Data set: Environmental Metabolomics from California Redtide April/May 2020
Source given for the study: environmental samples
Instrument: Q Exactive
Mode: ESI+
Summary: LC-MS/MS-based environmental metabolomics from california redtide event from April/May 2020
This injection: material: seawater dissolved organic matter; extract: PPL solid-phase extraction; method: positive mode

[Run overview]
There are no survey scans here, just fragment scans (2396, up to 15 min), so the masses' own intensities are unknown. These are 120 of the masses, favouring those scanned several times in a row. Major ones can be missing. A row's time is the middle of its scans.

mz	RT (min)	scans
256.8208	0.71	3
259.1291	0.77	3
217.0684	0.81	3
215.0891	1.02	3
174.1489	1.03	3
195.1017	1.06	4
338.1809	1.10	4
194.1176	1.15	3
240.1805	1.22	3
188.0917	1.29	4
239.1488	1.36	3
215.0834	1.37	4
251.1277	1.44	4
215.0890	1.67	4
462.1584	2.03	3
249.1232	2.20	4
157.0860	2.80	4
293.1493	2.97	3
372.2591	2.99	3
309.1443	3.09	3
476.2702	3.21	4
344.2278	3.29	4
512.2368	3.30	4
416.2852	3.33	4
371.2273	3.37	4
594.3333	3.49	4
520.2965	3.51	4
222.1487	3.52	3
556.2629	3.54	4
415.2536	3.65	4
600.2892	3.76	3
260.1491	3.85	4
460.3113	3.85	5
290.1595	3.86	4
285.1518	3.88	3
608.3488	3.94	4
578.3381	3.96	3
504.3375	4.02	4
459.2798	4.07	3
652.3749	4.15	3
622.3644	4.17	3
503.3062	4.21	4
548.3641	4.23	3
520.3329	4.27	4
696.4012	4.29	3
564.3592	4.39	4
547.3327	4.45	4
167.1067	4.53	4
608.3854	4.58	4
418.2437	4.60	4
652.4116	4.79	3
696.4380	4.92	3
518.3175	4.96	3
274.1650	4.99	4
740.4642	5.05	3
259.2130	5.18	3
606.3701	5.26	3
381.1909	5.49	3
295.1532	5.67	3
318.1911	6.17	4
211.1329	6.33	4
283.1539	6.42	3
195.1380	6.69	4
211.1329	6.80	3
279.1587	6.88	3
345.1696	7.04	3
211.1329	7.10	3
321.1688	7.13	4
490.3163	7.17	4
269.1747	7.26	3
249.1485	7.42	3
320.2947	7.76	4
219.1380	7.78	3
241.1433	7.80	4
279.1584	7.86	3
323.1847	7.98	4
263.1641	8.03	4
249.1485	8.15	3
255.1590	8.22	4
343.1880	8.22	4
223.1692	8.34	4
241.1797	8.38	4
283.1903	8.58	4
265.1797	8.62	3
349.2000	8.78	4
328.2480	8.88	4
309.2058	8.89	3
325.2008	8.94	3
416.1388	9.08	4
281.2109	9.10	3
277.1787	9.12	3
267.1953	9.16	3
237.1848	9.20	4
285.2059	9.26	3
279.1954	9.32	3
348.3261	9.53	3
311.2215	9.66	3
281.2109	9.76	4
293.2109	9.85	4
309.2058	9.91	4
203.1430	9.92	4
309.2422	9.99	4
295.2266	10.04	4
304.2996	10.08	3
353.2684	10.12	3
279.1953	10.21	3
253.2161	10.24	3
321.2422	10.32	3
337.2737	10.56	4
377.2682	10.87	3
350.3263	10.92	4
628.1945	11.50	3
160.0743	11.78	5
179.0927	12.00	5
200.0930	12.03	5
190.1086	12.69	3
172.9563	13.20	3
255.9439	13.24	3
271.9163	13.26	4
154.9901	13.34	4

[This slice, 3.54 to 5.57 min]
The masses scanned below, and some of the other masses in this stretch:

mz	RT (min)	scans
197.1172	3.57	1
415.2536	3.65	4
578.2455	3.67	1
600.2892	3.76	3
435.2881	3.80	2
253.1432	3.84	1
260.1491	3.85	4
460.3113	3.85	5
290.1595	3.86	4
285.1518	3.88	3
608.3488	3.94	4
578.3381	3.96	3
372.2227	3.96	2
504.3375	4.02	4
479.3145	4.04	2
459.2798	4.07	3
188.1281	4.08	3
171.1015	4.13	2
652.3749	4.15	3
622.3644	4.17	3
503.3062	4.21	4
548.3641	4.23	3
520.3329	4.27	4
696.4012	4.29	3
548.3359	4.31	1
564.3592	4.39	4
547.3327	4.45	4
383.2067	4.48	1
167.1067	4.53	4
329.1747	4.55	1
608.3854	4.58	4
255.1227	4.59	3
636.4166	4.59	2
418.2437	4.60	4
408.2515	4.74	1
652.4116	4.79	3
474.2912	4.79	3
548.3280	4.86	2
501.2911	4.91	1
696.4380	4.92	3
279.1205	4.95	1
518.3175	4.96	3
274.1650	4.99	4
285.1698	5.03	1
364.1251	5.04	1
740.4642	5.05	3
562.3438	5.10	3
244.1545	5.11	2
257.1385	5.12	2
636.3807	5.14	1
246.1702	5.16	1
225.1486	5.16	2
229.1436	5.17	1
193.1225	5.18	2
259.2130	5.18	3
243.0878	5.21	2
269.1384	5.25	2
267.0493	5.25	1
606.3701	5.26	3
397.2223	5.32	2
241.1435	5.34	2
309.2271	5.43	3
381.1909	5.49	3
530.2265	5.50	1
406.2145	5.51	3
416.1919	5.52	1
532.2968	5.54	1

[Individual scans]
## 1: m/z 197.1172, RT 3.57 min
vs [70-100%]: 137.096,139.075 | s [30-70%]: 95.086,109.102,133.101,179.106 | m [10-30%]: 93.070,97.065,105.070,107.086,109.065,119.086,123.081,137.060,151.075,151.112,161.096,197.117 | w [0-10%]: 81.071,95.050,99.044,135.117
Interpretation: C11H17O3+; most likely C11H16O3 as [M+H]+. No structure assigned. Estimated probability 0.76.
Peaks:
  81.071: C6H9+
  93.070: C7H9+
  95.050: C6H7O+
  95.086: C7H11+
  97.065: C6H9O+
  99.044: C5H7O2+
  105.070: C8H9+
  107.086: C8H11+
  109.065: C7H9O+
  109.102: C8H13+
  119.086: C9H11+
  135.117: C10H15+
  137.060: C8H9O2+
  139.075: C8H11O2+
  151.075: C9H11O2+
  151.112: C10H15O+
  161.096: C11H13O+
  197.117: precursor
Possible structures for C11H16O3 [M+H]+ (probability):
  Loliolide, CC1(C)CC(O)CC2(C)OC(=O)C=C12 (0.15)
  none of these (0.85)

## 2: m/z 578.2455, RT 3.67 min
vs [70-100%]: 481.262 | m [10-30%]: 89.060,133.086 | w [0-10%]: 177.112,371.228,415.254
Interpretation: Best ion formula, uncertain: C20H45NNaO14S+. This ion alone may not settle the call.

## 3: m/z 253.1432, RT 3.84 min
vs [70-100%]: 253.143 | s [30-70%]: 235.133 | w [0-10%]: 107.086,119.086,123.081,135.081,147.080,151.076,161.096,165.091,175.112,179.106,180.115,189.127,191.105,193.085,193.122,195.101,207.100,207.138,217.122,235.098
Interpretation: C14H21O4+; most likely C14H20O4 as [M+H]+. No structure assigned.

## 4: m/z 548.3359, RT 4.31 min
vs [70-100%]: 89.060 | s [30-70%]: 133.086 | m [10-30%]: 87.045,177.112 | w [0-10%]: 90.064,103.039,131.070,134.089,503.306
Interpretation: [M+H]+ of C24H50O13, probably dodecaethylene glycol, OCCOCCOCCOCCOCCOCCOCCOCCOCCOCCOCCOCCO. Estimated probability 0.77. Class: Organooxygen compounds. The selected precursor is its M+1 isotope peak.

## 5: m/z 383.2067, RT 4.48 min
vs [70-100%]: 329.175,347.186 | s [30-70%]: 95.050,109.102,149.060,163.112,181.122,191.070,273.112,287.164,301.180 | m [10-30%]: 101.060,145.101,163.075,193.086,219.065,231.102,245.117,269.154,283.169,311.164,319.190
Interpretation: C20H31O7+; most likely C20H30O7 as [M+H]+. No structure assigned. Estimated probability 0.81.
Peaks:
  95.050: C6H7O+
  101.060: C5H9O2+
  109.102: C8H13+
  149.060: C9H9O2+
  163.075: C10H11O2+
  163.112: C11H15O+
  181.122: C11H17O2+
  191.070: C11H11O3+
  193.086: C11H13O3+
  269.154: C18H21O2+

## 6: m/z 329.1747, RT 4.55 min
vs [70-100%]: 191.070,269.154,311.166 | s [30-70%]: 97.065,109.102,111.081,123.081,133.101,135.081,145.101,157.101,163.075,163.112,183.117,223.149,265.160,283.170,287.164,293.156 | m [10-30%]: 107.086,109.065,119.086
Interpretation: Neutral losses: H2O to 311.166, C2H2O to 287.164, CH2O2 to 283.170, C2H4O2 to 269.154. By mass alone: 119.086 C9H11+, 111.081 C7H11O+, 109.102 C8H13+, 109.065 C7H9O+, 107.086 C8H11+, 97.065 C6H9O+.

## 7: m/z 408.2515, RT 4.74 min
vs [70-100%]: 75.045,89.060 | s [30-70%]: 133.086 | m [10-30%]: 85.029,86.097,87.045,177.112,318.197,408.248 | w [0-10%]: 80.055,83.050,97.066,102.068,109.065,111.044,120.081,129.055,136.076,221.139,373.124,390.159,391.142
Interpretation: Candidate ion formulas, none certain: C19H39NO6P+, score 0.09. By mass alone: 129.055 C6H9O3+, 120.081 C8H10N+, 111.044 C6H7O2+, 109.065 C7H9O+, 97.066 C6H9O+, 89.060 C4H9O2+, 87.045 C4H7O2+, 86.097 C5H12N+, 85.029 C4H5O2+, 75.045 C3H7O2+. Often a marker: 89.060 (polyethylene glycol unit); isomers are possible.

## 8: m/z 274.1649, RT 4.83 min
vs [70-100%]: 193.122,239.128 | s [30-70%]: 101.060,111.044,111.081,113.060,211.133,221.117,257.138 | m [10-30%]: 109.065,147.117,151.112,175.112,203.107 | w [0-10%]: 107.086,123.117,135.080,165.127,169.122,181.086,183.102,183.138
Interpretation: C13H24NO5+; most likely C13H20O5 as [M+NH4]+. No structure assigned. Estimated probability 0.99.
Peaks:
  101.060: C5H9O2+
  107.086: C8H11+
  109.065: C7H9O+
  111.044: C6H7O2+
  111.081: C7H11O+
  113.060: C6H9O2+
  123.117: C9H15+
  147.117: C11H15+
  151.112: C10H15O+
  165.127: C11H17O+
  169.122: C10H17O2+
  175.112: C12H15O+
  181.086: C10H13O3+
  183.102: C10H15O3+
  183.138: C11H19O2+
  193.122: C12H17O2+
  203.107: C13H15O2+
  211.133: C12H19O3+
  221.117: C13H17O3+
Possible structures for C13H20O5 [M+NH4]+ (probability):
  CC1CC(C)(C2OC(=O)C(C)C(O)C2C)OC1=O (0.37)
  CC(=O)C1(C)CC2(O)CC(C)(C(C)=O)OC2(C)O1 (0.08)
  none of these (0.55)

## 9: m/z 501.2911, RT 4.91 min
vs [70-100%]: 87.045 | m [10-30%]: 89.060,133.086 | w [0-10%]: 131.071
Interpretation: Ion formula C22H45O12+; adduct and structure open. Estimated probability 0.95.
Peaks:
  87.045: C4H7O2+
  89.060: C4H9O2+

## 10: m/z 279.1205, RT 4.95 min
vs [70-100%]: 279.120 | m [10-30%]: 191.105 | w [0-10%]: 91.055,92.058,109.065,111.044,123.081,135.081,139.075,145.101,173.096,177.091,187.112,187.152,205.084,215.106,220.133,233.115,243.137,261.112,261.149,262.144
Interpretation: Elutes with scan 8, and the two masses fit one molecule, C13H20O5, as [M+NH4]+ there and [M+Na]+ here. The ion is then C13H20NaO5+.
Peaks:
  91.055: C7H7+
  109.065: C7H9O+
  111.044: C6H7O2+
  139.075: C8H11O2+
  173.096: C12H13O+
  177.091: C11H13O2+
  187.112: C13H15O+
  191.105: C10H16NaO2+
  205.084: C10H14NaO3+
  233.115: C12H18NaO3+
  279.120: precursor

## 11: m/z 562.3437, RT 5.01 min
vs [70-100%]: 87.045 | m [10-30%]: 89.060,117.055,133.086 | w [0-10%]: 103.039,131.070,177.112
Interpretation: C24H52NO13+; most likely C24H48O13 as [M+NH4]+. No structure assigned. Estimated probability 0.99. Class: Organooxygen compounds.
Peaks:
  87.045: C4H7O2+
  89.060: C4H9O2+
  103.039: C4H7O3+
  117.055: C5H9O3+
  131.070: C6H11O3+
Possible structures for C24H48O13 [M+NH4]+ (probability):
  CC(=O)OCCOCCOCCOCCOCCOCCOCCOCCOCCOCCOCCO (in silico) (0.22)
  none of these (0.78)

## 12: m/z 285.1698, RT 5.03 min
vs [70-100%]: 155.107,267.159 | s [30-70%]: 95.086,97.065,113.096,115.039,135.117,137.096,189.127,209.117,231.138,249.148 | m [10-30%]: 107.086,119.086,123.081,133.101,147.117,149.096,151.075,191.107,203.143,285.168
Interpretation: C15H25O5+; most likely C15H24O5 as [M+H]+. No structure assigned. Estimated probability 0.87.
Peaks:
  95.086: C7H11+
  97.065: C6H9O+
  107.086: C8H11+
  113.096: C7H13O+
  115.039: C5H7O3+
  119.086: C9H11+
  135.117: C10H15+
  147.117: C11H15+
  149.096: C10H13O+
  151.075: C9H11O2+
  155.107: C9H15O2+
  189.127: C13H17O+
  191.107: C12H15O2+
  203.143: C14H19O+
  209.117: C12H17O3+
  231.138: C15H19O2+
  267.159: C15H23O4+
  285.168: precursor

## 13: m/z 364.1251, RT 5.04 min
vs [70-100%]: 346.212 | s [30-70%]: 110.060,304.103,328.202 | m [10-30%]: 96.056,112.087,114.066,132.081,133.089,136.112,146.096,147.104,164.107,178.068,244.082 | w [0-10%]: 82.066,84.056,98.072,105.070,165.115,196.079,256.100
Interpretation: By mass alone: 132.081 C9H10N+, 114.066 C4H8N3O+, 112.087 C5H10N3+, 110.060 C6H8NO+, 105.070 C8H9+, 98.072 C4H8N3+, 96.056 C4H6N3+, 84.056 C3H6N3+, 82.066 C5H8N+.

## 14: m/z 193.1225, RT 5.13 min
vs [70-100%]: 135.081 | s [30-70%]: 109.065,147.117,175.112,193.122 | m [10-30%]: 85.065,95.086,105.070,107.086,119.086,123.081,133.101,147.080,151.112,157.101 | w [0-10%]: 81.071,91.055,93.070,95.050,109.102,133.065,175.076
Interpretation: C12H17O2+; most likely C12H16O2 as [M+H]+. No structure assigned. Estimated probability 0.76.
Peaks:
  81.071: C6H9+
  85.065: C5H9O+
  91.055: C7H7+
  93.070: C7H9+
  95.050: C6H7O+
  95.086: C7H11+
  105.070: C8H9+
  107.086: C8H11+
  109.065: C7H9O+
  109.102: C8H13+
  119.086: C9H11+
  133.065: C9H9O+
  147.080: C10H11O+
  147.117: C11H15+
  151.112: C10H15O+
  157.101: C12H13+
  175.112: C12H15O+
  193.122: precursor

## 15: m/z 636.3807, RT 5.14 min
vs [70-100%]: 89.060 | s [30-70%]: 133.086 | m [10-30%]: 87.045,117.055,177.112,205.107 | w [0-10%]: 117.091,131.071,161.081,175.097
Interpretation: C27H58NO15+; most likely C27H54O15 as [M+NH4]+. No structure assigned. Estimated probability 0.98. Class: Carboxylic acids and derivatives.
Peaks:
  87.045: C4H7O2+
  89.060: C4H9O2+
  117.055: C5H9O3+
  117.091: C6H13O2+
  131.071: C6H11O3+
  177.112: C8H17O4+
  205.107: C9H17O5+
Possible structures for C27H54O15 [M+NH4]+ (probability):
  O=C(O)CCOCCOCCOCCOCCOCCOCCOCCOCCOCCOCCOCCOCCO (0.18)
  COC(=O)COCCOCCOCCOCCOCCOCCOCCOCCOCCOCCOCCOCCO (0.13)
  O=COCCOCCOCCOCCOCCOCCOCCOCCOCCOCCOCCOCCOCCO (in silico) (0.05)
  none of these (0.64)

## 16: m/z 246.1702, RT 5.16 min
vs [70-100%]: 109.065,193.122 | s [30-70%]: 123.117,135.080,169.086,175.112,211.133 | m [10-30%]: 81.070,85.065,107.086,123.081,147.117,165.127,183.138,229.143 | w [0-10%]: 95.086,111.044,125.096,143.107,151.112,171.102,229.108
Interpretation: C12H24NO4+; most likely C12H20O4 as [M+NH4]+. No structure assigned. Estimated probability 0.98.
Peaks:
  81.070: C6H9+
  85.065: C5H9O+
  95.086: C7H11+
  107.086: C8H11+
  109.065: C7H9O+
  111.044: C6H7O2+
  123.117: C9H15+
  125.096: C8H13O+
  143.107: C8H15O2+
  147.117: C11H15+
  151.112: C10H15O+
  165.127: C11H17O+
  169.086: C9H13O3+
  171.102: C9H15O3+
  175.112: C12H15O+
  183.138: C11H19O2+
  193.122: C12H17O2+
  211.133: C12H19O3+
Possible structures for C12H20O4 [M+NH4]+ (probability):
  4-hydroxy-3,5-dimethyl-6-[(2S)-4-oxopentan-2-yl]oxan-2-one, CC(=O)CC(C)C1OC(=O)C(C)C(O)C1C (0.16)
  none of these (0.84)

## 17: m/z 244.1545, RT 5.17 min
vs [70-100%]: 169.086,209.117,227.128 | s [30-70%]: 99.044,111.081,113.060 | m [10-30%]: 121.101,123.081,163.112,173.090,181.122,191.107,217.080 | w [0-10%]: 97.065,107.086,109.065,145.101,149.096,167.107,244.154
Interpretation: C12H22NO4+; most likely C12H18O4 as [M+NH4]+. No structure assigned. Estimated probability 0.96.
Peaks:
  97.065: C6H9O+
  99.044: C5H7O2+
  107.086: C8H11+
  109.065: C7H9O+
  111.081: C7H11O+
  113.060: C6H9O2+
  149.096: C10H13O+
  163.112: C11H15O+
  167.107: C10H15O2+
  169.086: C9H13O3+
  181.122: C11H17O2+
  191.107: C12H15O2+
  209.117: C12H17O3+
  227.128: C12H19O4+
  244.154: precursor

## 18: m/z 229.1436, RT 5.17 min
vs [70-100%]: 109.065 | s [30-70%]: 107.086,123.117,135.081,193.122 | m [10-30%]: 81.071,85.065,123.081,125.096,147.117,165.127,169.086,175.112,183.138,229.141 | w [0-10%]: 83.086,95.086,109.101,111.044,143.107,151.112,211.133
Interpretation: Elutes with scan 16, and together they fit one molecule, C12H20O4, as [M+NH4]+ there and [M+H]+ here. The ion is then C12H21O4+.
Peaks:
  81.071: C6H9+
  83.086: C6H11+
  85.065: C5H9O+
  95.086: C7H11+
  107.086: C8H11+
  109.065: C7H9O+
  109.101: C8H13+
  111.044: C6H7O2+
  123.117: C9H15+
  125.096: C8H13O+
  143.107: C8H15O2+
  147.117: C11H15+
  151.112: C10H15O+
  165.127: C11H17O+
  169.086: C9H13O3+
  175.112: C12H15O+
  183.138: C11H19O2+
  193.122: C12H17O2+
  211.133: C12H19O3+

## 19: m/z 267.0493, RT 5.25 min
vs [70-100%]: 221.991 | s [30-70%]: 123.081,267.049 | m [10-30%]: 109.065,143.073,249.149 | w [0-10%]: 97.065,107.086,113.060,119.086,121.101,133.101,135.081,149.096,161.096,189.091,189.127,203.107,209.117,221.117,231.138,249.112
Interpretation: C12H16BrN2+; most likely C12H15BrN2 as [M+H]+. No structure assigned. Estimated probability 0.95. Class: Indoles and derivatives.
Peaks:
  107.086: C8H11+
  119.086: C9H11+
  143.073: C10H9N+•
  221.991: C10H9BrN+
  267.049: precursor

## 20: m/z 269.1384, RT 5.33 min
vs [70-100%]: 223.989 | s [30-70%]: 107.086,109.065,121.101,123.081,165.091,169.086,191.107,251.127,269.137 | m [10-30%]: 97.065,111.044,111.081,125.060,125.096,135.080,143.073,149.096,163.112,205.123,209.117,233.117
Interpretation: Ion formula C14H21O5+; adduct and structure open. Estimated probability 0.97.
Peaks:
  97.065: C6H9O+
  107.086: C8H11+
  109.065: C7H9O+
  111.044: C6H7O2+
  111.081: C7H11O+
  125.060: C7H9O2+
  125.096: C8H13O+
  149.096: C10H13O+
  163.112: C11H15O+
  165.091: C10H13O2+
  169.086: C9H13O3+
  191.107: C12H15O2+
  205.123: C13H17O2+
  209.117: C12H17O3+
  269.137: precursor

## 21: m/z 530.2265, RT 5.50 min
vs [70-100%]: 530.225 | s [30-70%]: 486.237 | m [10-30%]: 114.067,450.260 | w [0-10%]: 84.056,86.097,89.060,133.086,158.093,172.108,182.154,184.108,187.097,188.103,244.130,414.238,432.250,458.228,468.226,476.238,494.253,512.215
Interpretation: By mass alone: 114.067 C4H8N3O+, 89.060 C4H9O2+, 86.097 C5H12N+, 84.056 C3H6N3+.

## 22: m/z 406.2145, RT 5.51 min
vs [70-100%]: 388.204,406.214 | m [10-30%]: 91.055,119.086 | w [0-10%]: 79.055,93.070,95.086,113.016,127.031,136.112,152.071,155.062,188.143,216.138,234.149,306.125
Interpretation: C23H33ClNO3+; most likely C23H32ClNO3 as [M+H]+. No structure assigned.

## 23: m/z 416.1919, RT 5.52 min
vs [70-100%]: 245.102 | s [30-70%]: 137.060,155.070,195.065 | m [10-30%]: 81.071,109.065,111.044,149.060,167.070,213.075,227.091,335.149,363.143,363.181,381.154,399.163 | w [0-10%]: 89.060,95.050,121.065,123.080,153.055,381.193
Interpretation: C19H30NO9+; most likely C19H26O9 as [M+NH4]+. No structure assigned. Estimated probability 0.97.
Peaks:
  81.071: C6H9+
  89.060: C4H9O2+
  95.050: C6H7O+
  109.065: C7H9O+
  111.044: C6H7O2+
  121.065: C8H9O+
  137.060: C8H9O2+
  149.060: C9H9O2+
  153.055: C8H9O3+
  155.070: C8H11O3+
  167.070: C9H11O3+
  195.065: C10H11O4+

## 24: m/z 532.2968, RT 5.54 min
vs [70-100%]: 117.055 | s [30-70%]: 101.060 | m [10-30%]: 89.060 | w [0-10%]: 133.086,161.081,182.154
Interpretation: C22H46NO13+; most likely C22H42O13 as [M+NH4]+. No structure assigned. Estimated probability 0.87. Class: Carboxylic acids and derivatives.
Peaks:
  89.060: C4H9O2+
  101.060: C5H9O2+
  117.055: C5H9O3+
  161.081: C7H13O4+
  182.154: C11H20NO+
Possible structures for C22H42O13 [M+NH4]+ (probability):
  COC(=O)COCCOCCOCCOCCOCCOCCOCCOCCOCC(=O)OC (0.33)
  O=C(O)CCOCCOCCOCCOCCOCCOCCOCCOCCOCCC(=O)O (0.19)
  none of these (0.48)

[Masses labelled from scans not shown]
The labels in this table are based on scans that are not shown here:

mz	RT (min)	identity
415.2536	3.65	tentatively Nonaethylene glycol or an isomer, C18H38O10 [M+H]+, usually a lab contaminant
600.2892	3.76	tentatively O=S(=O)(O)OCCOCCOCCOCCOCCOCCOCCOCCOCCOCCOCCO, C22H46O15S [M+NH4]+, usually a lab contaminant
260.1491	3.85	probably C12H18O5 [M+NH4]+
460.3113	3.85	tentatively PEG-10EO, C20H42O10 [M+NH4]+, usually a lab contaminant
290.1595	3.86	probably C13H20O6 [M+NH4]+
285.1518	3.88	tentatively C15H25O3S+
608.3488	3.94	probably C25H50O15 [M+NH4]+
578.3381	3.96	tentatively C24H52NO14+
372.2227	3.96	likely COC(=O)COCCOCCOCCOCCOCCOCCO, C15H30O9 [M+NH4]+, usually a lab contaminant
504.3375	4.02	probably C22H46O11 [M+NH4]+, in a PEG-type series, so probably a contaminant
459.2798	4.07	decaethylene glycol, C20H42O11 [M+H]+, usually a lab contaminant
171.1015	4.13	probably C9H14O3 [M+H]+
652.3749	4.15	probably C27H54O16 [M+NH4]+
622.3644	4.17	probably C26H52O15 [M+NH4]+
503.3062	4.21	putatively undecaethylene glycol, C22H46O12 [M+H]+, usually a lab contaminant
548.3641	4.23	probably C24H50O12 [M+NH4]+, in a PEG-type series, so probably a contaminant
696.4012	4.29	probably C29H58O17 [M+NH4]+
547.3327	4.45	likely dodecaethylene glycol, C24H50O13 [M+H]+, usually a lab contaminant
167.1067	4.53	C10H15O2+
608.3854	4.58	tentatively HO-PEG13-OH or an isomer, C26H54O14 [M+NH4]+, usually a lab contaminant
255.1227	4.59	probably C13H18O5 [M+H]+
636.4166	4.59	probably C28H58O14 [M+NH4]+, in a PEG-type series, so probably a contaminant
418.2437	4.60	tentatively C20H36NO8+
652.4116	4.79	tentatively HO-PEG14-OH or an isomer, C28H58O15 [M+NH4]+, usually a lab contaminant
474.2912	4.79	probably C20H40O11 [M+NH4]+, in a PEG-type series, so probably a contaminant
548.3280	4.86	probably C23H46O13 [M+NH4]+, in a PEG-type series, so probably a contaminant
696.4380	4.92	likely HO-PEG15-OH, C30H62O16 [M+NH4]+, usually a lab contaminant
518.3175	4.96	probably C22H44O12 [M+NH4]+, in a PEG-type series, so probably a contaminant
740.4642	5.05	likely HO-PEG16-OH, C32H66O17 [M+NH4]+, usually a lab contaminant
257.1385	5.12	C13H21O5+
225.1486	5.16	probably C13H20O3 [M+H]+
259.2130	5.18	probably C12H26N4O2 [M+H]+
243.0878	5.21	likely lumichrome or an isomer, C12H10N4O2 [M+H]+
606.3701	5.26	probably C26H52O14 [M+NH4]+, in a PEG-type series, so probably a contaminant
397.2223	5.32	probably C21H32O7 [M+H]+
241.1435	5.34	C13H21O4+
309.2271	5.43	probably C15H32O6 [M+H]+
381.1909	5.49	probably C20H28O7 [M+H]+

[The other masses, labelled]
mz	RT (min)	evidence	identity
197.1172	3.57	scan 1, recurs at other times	probably C11H16O3 [M+H]+ (perhaps background, or a peak's tail)
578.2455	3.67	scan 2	tentatively C20H45NNaO14S+
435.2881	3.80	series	probably an ethoxylated polymer, one of a series with steps of C2H4O
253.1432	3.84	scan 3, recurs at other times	probably C14H20O4 [M+H]+ (perhaps background, or a peak's tail)
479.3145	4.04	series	probably an ethoxylated polymer, one of a series with steps of C2H4O
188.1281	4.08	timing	probably [M+NH4]+ of the molecule that gives 171.1015 (C9H14O3)
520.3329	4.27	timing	probably [M+NH4]+ of the molecule that gives 503.3062 (putatively undecaethylene glycol), usually a lab contaminant
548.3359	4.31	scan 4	perhaps an isotope peak of C24H51O13+
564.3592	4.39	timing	probably [M+NH4]+ of the molecule that gives 547.3327 (likely dodecaethylene glycol), usually a lab contaminant
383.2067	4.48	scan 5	probably C20H30O7 [M+H]+
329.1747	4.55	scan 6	not assigned
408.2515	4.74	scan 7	not assigned
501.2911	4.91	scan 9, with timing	probably [M+H]+ of the molecule that gives 518.3175 (C22H44O12), in a PEG-type series, so probably a contaminant
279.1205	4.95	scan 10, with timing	probably [M+Na]+ of the molecule that gives 274.1650 (C13H20O5)
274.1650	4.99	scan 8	probably C13H20O5 [M+NH4]+
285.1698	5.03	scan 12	probably C15H24O5 [M+H]+
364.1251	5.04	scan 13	not assigned
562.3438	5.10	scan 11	probably C24H48O13 [M+NH4]+, in a PEG-type series, so probably a contaminant
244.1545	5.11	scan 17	probably C12H18O4 [M+NH4]+
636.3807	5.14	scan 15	probably C27H54O15 [M+NH4]+, in a PEG-type series, so probably a contaminant
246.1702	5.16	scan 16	probably C12H20O4 [M+NH4]+
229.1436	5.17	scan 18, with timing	probably [M+H]+ of the molecule that gives 246.1702 (C12H20O4)
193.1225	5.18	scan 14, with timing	probably [M+H-2H2O]+ of the molecule that gives 246.1702 (C12H20O4)
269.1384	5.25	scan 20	C14H21O5+
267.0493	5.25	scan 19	probably C12H15BrN2 [M+H]+
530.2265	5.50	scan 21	not assigned
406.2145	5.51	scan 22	probably C23H32ClNO3 [M+H]+
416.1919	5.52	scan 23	probably C19H26O9 [M+NH4]+
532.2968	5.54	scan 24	probably C22H42O13 [M+NH4]+

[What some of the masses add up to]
- At 4.13 min, 2 masses probably come from one molecule, C9H14O3: 171.1015 [M+H]+ and 188.1281 [M+NH4]+.
- At 4.21 min, 2 masses probably come from one molecule, putatively undecaethylene glycol (C22H46O12), usually a lab contaminant: 503.3062 [M+H]+ and 520.3329 [M+NH4]+.
- At 4.45 min, 2 masses probably come from one molecule, likely dodecaethylene glycol (C24H50O13), usually a lab contaminant: 547.3327 [M+H]+ and 564.3592 [M+NH4]+.
- At 4.96 min, 2 masses probably come from one molecule, C22H44O12, in a PEG-type series, so probably a contaminant: 518.3175 [M+NH4]+ and 501.2911 [M+H]+.
- At 4.99 min, 2 masses probably come from one molecule, C13H20O5: 274.1650 [M+NH4]+ and 279.1205 [M+Na]+.
- At 5.16 min, 3 masses probably come from one molecule, C12H20O4: 246.1702 [M+NH4]+, 229.1436 [M+H]+ and 193.1225 [M+H-2H2O]+.